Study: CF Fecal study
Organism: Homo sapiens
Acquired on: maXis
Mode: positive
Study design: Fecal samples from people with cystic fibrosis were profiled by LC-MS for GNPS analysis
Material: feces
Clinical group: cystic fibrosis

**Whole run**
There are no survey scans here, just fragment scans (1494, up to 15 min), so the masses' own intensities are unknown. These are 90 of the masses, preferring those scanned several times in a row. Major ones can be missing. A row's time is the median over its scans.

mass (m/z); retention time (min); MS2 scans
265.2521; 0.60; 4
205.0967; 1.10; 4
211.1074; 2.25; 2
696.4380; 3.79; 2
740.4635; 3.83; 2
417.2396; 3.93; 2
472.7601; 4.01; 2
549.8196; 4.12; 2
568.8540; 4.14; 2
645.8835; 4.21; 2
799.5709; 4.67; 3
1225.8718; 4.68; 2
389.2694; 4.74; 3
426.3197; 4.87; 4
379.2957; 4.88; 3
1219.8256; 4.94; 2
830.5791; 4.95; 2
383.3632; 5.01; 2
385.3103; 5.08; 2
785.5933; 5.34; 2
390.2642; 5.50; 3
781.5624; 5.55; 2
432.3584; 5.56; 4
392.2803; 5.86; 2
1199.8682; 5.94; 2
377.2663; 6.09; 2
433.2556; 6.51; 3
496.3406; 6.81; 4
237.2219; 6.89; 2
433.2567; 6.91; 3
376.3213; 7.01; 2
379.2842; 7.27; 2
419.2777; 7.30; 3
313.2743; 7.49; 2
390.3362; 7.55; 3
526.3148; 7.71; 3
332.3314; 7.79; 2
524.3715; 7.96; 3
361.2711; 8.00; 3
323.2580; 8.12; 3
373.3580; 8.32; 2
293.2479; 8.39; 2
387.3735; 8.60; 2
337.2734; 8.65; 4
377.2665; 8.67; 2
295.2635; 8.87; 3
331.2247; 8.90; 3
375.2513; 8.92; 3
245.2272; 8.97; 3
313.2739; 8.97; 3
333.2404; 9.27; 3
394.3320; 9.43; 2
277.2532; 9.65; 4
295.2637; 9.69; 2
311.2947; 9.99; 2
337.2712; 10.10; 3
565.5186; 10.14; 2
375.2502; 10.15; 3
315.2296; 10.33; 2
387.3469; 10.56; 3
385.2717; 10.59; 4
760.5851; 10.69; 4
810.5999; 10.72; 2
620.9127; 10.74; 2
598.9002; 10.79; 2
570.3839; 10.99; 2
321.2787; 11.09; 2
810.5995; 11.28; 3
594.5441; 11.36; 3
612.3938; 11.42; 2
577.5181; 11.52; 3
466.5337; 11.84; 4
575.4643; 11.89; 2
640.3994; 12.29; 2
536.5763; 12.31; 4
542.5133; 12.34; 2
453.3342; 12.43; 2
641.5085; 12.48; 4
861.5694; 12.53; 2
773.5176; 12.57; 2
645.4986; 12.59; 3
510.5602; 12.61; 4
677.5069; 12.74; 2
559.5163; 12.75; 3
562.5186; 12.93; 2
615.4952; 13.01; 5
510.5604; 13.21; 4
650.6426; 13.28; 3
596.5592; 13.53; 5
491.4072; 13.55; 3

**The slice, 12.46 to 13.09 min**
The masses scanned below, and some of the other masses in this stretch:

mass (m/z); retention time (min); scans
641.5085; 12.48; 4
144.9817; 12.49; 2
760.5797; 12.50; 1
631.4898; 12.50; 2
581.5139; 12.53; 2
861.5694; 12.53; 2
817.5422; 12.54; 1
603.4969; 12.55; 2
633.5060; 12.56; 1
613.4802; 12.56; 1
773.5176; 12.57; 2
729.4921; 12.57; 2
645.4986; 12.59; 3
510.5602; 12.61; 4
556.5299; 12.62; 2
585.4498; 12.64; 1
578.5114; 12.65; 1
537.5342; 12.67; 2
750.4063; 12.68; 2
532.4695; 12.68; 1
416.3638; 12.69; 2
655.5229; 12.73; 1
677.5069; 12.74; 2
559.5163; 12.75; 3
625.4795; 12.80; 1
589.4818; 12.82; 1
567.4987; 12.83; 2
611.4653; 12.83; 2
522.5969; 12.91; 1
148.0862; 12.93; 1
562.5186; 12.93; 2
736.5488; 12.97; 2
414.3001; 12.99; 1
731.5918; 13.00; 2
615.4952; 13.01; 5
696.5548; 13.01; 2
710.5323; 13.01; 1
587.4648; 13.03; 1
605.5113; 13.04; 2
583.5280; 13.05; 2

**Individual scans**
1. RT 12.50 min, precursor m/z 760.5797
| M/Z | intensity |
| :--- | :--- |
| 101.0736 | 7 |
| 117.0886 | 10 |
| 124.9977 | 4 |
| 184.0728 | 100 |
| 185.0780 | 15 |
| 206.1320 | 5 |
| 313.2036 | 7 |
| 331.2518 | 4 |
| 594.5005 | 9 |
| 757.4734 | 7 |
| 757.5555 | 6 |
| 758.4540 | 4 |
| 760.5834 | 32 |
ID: Likely formula C42H82NO8P ([M+H]+, ion C42H83NO8P+). Class: Glycerophospholipids.
Assigned peaks: 184.0728 C5H15NO4P+; 594.5005 C36H69NO3P+ (loss of C6H14O5); 760.5834 precursor

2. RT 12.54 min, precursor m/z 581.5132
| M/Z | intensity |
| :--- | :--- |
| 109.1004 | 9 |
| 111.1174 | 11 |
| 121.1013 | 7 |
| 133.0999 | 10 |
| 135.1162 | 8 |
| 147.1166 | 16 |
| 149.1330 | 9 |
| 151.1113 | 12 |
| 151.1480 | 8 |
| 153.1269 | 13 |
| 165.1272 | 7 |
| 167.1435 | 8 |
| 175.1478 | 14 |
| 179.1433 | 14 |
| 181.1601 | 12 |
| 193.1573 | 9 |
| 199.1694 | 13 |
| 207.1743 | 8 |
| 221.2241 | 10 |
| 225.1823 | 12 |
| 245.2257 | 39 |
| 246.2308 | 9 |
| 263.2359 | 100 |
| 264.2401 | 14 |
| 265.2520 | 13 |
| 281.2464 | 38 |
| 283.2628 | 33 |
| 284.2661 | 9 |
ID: Tentatively 12-[(Z,12R)-12-hydroxyoctadec-9-enoyl]oxyoctadecanoic acid, CCCCCCC(O)CC=CCCCCCCCC(=O)OC(CCCCCC)CCCCCCCCCCC(=O)O or a related isomer (C36H68O5, [M+H]+). Class: Fatty Acyls.
Ranked candidates for C36H68O5 [M+H]+: 12-[(Z,12R)-12-hydroxyoctadec-9-enoyl]oxyoctadecanoic acid, CCCCCCC(O)CC=CCCCCCCCC(=O)OC(CCCCCC)CCCCCCCCCCC(=O)O, p=0.24; something else, p=0.76
Assigned peaks: 109.1004 C8H13+; 111.1174 C8H15+; 121.1013 C9H13+; 133.0999 C10H13+; 135.1162 C10H15+; 147.1166 C11H15+; 149.1330 C11H17+; 151.1113 C10H15O+; 151.1480 C11H19+; 153.1269 C10H17O+; 165.1272 C11H17O+; 167.1435 C11H19O+; 175.1478 C13H19+; 179.1433 C12H19O+; 193.1573 C13H21O+; 199.1694 C12H23O2+; 207.1743 C14H23O+; 245.2257 C18H29+; 263.2359 C18H31O+; 265.2520 C18H33O+; 281.2464 C18H33O2+; 283.2628 C18H35O2+

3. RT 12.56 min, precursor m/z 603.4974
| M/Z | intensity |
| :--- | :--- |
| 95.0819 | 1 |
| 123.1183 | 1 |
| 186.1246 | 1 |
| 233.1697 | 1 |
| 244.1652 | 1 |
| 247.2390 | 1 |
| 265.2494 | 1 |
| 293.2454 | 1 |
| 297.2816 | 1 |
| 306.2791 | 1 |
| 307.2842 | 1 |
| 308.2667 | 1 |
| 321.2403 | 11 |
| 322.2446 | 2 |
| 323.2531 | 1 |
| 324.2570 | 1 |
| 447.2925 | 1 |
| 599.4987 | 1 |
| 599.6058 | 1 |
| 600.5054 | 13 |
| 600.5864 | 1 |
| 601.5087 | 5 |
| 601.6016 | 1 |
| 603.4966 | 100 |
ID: Appears at about the same time as scan 2, and together they fit one molecule, C36H68O5, as [M+H]+ there and [M+Na]+ here. The ion is then C36H68NaO5+.

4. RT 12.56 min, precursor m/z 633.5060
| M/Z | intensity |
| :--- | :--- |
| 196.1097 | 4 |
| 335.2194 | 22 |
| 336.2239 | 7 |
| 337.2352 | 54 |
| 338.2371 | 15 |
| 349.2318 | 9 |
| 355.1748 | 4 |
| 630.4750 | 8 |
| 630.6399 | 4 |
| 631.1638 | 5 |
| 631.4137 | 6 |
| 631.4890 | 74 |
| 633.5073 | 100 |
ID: Ion formula probably C37H70NaO6+. This scan alone may not settle the call.

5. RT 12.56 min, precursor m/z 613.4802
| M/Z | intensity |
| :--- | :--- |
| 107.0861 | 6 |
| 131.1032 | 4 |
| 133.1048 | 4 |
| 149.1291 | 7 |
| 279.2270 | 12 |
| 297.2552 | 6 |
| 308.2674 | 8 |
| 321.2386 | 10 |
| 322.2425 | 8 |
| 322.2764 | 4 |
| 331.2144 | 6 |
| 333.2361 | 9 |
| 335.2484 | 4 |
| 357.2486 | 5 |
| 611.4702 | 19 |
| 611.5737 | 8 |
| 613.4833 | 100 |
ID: Ion formula probably C39H65O5+. This scan alone may not settle the call.

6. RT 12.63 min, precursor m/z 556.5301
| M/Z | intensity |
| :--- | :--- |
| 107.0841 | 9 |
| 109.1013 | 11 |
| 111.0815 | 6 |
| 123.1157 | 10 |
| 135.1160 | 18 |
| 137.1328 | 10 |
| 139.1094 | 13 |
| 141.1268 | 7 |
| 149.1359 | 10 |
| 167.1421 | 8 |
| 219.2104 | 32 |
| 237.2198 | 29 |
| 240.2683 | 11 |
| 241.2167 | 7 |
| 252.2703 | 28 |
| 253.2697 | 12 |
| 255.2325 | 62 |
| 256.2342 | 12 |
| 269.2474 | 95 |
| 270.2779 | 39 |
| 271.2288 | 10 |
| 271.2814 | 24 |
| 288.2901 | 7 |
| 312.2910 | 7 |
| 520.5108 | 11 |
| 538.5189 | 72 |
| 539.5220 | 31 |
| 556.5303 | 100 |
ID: The ion is C34H70NO4+.
Assigned peaks: 109.1013 C8H13+; 123.1157 C9H15+; 135.1160 C10H15+; 137.1328 C10H17+; 141.1268 C9H17O+; 167.1421 C11H19O+; 219.2104 C16H27+; 237.2198 C16H29O+; 240.2683 C16H34N+; 241.2167 C15H29O2+; 255.2325 C16H31O2+; 269.2474 C17H33O2+; 270.2779 C17H36NO+; 288.2901 C17H38NO2+; 312.2910 C19H38NO2+; 520.5108 C34H66NO2+ (loss of 2 H2O); 538.5189 C34H68NO3+ (loss of H2O); 556.5303 precursor

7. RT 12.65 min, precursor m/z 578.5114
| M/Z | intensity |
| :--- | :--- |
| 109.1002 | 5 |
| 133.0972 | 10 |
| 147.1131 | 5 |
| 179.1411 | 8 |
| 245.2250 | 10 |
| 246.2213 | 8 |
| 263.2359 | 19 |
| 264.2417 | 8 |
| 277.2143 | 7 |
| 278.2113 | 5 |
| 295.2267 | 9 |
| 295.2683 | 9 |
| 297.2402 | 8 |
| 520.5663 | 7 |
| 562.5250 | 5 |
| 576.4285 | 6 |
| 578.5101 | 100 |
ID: The ion is C34H69NNaO4+. Another ion of the same compound would help confirm this.
Assigned peaks: 109.1002 C8H13+; 179.1411 C10H20NaO+; 246.2213 C17H28N+; 295.2267 C18H31O3+; 578.5101 precursor

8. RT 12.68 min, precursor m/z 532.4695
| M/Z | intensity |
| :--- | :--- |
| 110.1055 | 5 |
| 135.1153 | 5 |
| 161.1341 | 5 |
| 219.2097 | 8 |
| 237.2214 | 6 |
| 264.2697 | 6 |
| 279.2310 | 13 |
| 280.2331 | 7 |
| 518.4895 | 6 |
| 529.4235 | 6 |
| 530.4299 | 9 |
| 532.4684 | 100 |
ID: Likely the lipid Cer 32:1;O2 (C32H63NO3, [M+Na]+).

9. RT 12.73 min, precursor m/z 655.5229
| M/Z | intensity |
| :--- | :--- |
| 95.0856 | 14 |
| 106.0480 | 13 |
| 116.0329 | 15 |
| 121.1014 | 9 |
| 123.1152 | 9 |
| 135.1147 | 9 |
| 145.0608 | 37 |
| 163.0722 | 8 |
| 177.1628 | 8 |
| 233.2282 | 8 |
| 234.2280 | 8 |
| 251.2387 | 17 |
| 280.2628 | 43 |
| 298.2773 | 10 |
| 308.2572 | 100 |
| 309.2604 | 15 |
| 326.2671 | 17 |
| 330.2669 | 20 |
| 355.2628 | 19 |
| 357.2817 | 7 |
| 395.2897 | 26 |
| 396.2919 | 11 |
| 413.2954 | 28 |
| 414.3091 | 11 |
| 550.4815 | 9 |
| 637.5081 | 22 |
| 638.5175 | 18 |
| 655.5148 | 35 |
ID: Likely formula C37H70N2O7 ([M+H]+, ion C37H71N2O7+). Class: Carboxylic acids and derivatives.
Ranked candidates for C37H70N2O7 [M+H]+: CC(C)CCCCCCCCCCCC(=O)OC(CCCCCCCCCCCC(C)C)CC(=O)NCC(=O)NC(CO)C(=O)O, p=0.49; NAGlySer 15:0/17:0, CCCCCCCCCCCCCCC(=O)OC(CCCCCCCC)CCCCCCCC(=O)NCC(=O)NC(CO)C(=O)O, p=0.05; something else, p=0.46
Assigned peaks: 95.0856 C7H11+; 116.0329 C4H6NO3+; 121.1014 C9H13+; 145.0608 C5H9N2O3+; 163.0722 C5H11N2O4+; 177.1628 C13H21+; 280.2628 C18H34NO+; 308.2572 C19H34NO2+; 326.2671 C19H36NO3+; 330.2669 C21H34N2O+•; 355.2628 C24H35O2+; 395.2897 C22H39N2O4+; 550.4815 C34H64NO4+ (loss of C3H7NO3); 638.5175 C37H70N2O6+•

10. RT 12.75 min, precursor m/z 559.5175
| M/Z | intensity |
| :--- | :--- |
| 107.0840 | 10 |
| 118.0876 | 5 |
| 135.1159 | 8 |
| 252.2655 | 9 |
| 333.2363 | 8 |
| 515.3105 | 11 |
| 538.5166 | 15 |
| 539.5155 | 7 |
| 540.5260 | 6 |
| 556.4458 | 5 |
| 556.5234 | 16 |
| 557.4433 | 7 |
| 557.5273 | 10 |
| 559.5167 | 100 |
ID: Likely inorganic or metal-containing ion. This scan alone may not settle the call.

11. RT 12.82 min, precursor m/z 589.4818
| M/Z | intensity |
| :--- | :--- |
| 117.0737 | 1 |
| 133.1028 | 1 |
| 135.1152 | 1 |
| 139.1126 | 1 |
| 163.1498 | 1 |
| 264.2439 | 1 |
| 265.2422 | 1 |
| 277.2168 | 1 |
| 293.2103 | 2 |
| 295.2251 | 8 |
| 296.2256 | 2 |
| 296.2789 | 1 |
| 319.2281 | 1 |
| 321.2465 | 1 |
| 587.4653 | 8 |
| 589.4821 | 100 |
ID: The ion is C35H66NaO5+. Another ion of the same compound would help confirm this.

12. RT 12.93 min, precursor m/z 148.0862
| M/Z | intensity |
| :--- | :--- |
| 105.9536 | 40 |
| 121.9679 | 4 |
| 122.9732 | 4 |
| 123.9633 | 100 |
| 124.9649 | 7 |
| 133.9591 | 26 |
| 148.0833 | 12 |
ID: Likely inorganic or metal-containing ion.

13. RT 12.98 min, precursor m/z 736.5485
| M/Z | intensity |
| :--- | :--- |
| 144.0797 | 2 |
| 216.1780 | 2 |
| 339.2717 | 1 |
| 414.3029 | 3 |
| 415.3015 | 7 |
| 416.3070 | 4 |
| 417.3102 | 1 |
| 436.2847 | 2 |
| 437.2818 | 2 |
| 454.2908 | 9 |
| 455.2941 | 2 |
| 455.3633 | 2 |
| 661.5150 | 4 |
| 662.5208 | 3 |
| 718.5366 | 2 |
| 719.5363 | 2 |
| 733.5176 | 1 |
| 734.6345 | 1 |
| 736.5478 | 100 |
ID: Likely formula C44H75NO6 ([M+Na]+, ion C44H75NNaO6+). Class: Steroids and steroid derivatives. This scan alone may not settle the call.
Ranked candidates for C44H75NO6 [M+Na]+: CCCCCCCCC=CCCCCCCCC(=O)OC1CCC2(C)C(CCC3C2CC(O)C2(C)C(C(C)CCC(=O)NCC(=O)O)CCC32)C1 (in silico), p=0.12; something else, p=0.88
Assigned peaks: 144.0797 C10H10N+; 415.3015 C21H44NaO6+; 416.3070 C28H41NaO+•; 436.2847 C26H39NNaO3+; 454.2908 C26H41NNaO4+; 661.5150 C42H70NaO4+ (loss of C2H5NO2); 662.5208 C42H71NaO4+•; 718.5366 C44H73NNaO5+ (loss of H2O); 736.5478 precursor

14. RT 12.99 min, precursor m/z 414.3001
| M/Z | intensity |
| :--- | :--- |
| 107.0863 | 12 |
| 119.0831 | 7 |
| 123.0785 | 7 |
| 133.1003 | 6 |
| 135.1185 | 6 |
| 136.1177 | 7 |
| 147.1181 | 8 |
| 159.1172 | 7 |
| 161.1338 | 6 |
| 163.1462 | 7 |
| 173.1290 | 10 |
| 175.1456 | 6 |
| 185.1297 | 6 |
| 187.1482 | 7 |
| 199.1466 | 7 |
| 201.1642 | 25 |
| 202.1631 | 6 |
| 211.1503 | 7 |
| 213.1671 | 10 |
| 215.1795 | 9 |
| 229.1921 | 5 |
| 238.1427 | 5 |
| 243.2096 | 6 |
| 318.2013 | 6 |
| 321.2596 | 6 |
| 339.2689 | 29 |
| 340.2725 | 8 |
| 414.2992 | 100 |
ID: The ion is C26H40NO3+.

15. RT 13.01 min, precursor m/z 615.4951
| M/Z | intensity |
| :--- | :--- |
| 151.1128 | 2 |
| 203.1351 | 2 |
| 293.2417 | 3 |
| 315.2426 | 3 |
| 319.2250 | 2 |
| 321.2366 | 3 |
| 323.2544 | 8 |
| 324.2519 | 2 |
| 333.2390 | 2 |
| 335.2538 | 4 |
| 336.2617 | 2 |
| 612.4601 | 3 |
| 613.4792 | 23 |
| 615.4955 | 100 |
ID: Ion formula probably C37H68NaO5+.

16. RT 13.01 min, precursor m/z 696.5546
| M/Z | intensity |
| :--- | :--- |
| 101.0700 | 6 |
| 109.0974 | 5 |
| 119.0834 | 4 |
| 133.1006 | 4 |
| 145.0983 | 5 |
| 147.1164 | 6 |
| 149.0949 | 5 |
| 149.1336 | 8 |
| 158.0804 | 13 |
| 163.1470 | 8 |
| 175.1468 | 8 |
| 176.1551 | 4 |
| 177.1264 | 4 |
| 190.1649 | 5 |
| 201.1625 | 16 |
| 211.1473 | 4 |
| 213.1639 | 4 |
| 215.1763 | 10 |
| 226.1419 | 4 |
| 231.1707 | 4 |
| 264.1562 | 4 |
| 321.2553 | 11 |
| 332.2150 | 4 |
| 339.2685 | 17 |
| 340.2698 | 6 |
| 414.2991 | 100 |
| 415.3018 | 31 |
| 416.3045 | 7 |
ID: Ion formula probably C44H74NO5+.
Assigned peaks: 133.1006 C10H13+; 147.1164 C11H15+; 149.0949 C10H13O+; 158.0804 C7H12NO3+; 163.1470 C12H19+; 175.1468 C13H19+; 201.1625 C15H21+; 213.1639 C16H21+; 321.2553 C24H33+; 339.2685 C24H35O+; 414.2991 C26H40NO3+

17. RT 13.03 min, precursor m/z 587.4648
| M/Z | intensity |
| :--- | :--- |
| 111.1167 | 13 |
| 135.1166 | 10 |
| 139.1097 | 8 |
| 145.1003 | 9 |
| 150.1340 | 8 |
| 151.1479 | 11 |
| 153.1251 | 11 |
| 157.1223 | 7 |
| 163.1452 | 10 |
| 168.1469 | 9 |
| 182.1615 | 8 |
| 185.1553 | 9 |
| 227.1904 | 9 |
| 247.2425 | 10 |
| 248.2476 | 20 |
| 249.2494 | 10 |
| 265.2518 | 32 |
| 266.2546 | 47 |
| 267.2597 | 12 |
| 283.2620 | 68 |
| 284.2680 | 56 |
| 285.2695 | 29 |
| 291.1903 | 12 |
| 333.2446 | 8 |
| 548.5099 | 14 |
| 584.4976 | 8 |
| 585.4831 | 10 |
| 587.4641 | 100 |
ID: Low-mass fragments fit 151.1479 C11H19+, 145.1003 C11H13+, 135.1166 C10H15+, 111.1167 C8H15+. Formula: undetermined. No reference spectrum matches.

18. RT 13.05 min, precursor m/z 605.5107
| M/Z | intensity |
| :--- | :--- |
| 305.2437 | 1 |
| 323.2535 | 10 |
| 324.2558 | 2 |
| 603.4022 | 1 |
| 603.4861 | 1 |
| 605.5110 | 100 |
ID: Ion formula probably C36H70NaO5+.
Ranked candidates for C36H70O5 [M+Na]+: 12-(12-hydroxyoctadecanoyloxy)octadecanoic acid, CCCCCCC(O)CCCCCCCCCCC(=O)OC(CCCCCC)CCCCCCCCCCC(=O)O, p=0.14; 2-(18-hydroxyoctadecanoyloxy)octadecanoic acid, CCCCCCCCCCCCCCCCC(OC(=O)CCCCCCCCCCCCCCCCCO)C(=O)O, p=0.06; 2-(12-hydroxyoctadecanoyloxy)octadecanoic acid, CCCCCCCCCCCCCCCCC(OC(=O)CCCCCCCCCCC(O)CCCCCC)C(=O)O, p=0.06; 12-(7-hydroxyoctadecanoyloxy)octadecanoic acid, CCCCCCCCCCCC(O)CCCCCC(=O)OC(CCCCCC)CCCCCCCCCCC(=O)O, p=0.04; 12-hydroxyoctadecanoyl 12-hydroxyoctadecanoate, CCCCCCC(O)CCCCCCCCCCC(=O)OC(=O)CCCCCCCCCCC(O)CCCCCC, p=0.03; something else, p=0.67
Assigned peaks: 305.2437 C18H34NaO2+; 323.2535 C18H36NaO3+; 605.5110 precursor

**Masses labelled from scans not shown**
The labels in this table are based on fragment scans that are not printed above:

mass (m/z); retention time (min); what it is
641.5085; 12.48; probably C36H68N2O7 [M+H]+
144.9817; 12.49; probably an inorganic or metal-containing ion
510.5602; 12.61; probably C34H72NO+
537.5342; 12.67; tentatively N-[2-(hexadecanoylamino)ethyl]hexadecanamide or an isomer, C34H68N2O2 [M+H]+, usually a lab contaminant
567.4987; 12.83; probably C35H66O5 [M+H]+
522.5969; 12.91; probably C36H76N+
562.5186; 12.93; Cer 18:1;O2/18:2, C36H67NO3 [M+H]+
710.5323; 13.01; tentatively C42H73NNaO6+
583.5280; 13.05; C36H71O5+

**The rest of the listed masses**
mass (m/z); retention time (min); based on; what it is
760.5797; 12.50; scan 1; probably C42H82NO8P [M+H]+
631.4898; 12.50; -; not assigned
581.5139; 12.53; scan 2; tentatively 12-[(Z,12R)-12-hydroxyoctadec-9-enoyl]oxyoctadecanoic acid or an isomer, C36H68O5 [M+H]+
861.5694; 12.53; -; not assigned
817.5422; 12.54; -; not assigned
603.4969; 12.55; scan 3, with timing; probably [M+Na]+ of the molecule that gives 581.5139 (C36H68O5)
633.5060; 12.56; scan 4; tentatively C37H70NaO6+
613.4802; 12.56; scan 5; tentatively C39H65O5+
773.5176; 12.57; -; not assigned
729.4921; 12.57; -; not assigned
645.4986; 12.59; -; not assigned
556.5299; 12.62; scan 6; C34H70NO4+
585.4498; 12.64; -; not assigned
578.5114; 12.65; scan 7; probably C34H69NNaO4+
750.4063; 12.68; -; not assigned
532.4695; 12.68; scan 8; likely Cer 32:1;O2, C32H63NO3 [M+Na]+
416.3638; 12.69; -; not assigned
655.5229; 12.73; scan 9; probably C37H70N2O7 [M+H]+
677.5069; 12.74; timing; probably [M+Na]+ of the molecule that gives 655.5229 (C37H70N2O7)
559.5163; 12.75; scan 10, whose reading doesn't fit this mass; not assigned
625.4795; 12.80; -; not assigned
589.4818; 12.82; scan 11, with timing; probably [M+Na]+ of the molecule that gives 567.4987 (C35H66O5)
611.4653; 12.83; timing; probably [M+2Na-H]+ of the molecule that gives 567.4987 (C35H66O5)
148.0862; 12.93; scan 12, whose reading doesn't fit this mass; not assigned
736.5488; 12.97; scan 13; probably C44H75NO6 [M+Na]+
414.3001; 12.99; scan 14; probably C26H40NO3+
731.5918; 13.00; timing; probably [M+NH4]+ of the molecule that gives 736.5488 (C44H75NO6)
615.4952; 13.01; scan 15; tentatively C37H68NaO5+
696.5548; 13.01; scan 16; tentatively C44H74NO5+
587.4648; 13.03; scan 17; not assigned
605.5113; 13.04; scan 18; tentatively C36H70NaO5+

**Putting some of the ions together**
- At 12.53 min, 2 masses probably come from one molecule, tentatively 12-[(Z,12R)-12-hydroxyoctadec-9-enoyl]oxyoctadecanoic acid or an isomer (C36H68O5): 581.5139 [M+H]+ and 603.4969 [M+Na]+.
- At 12.73 min, 2 masses probably come from one molecule, C37H70N2O7: 655.5229 [M+H]+ and 677.5069 [M+Na]+.
- At 12.83 min, 3 masses probably come from one molecule, C35H66O5: 567.4987 [M+H]+, 589.4818 [M+Na]+ and 611.4653 [M+2Na-H]+.
- At 12.97 min, 2 masses probably come from one molecule, C44H75NO6: 736.5488 [M+Na]+ and 731.5918 [M+NH4]+.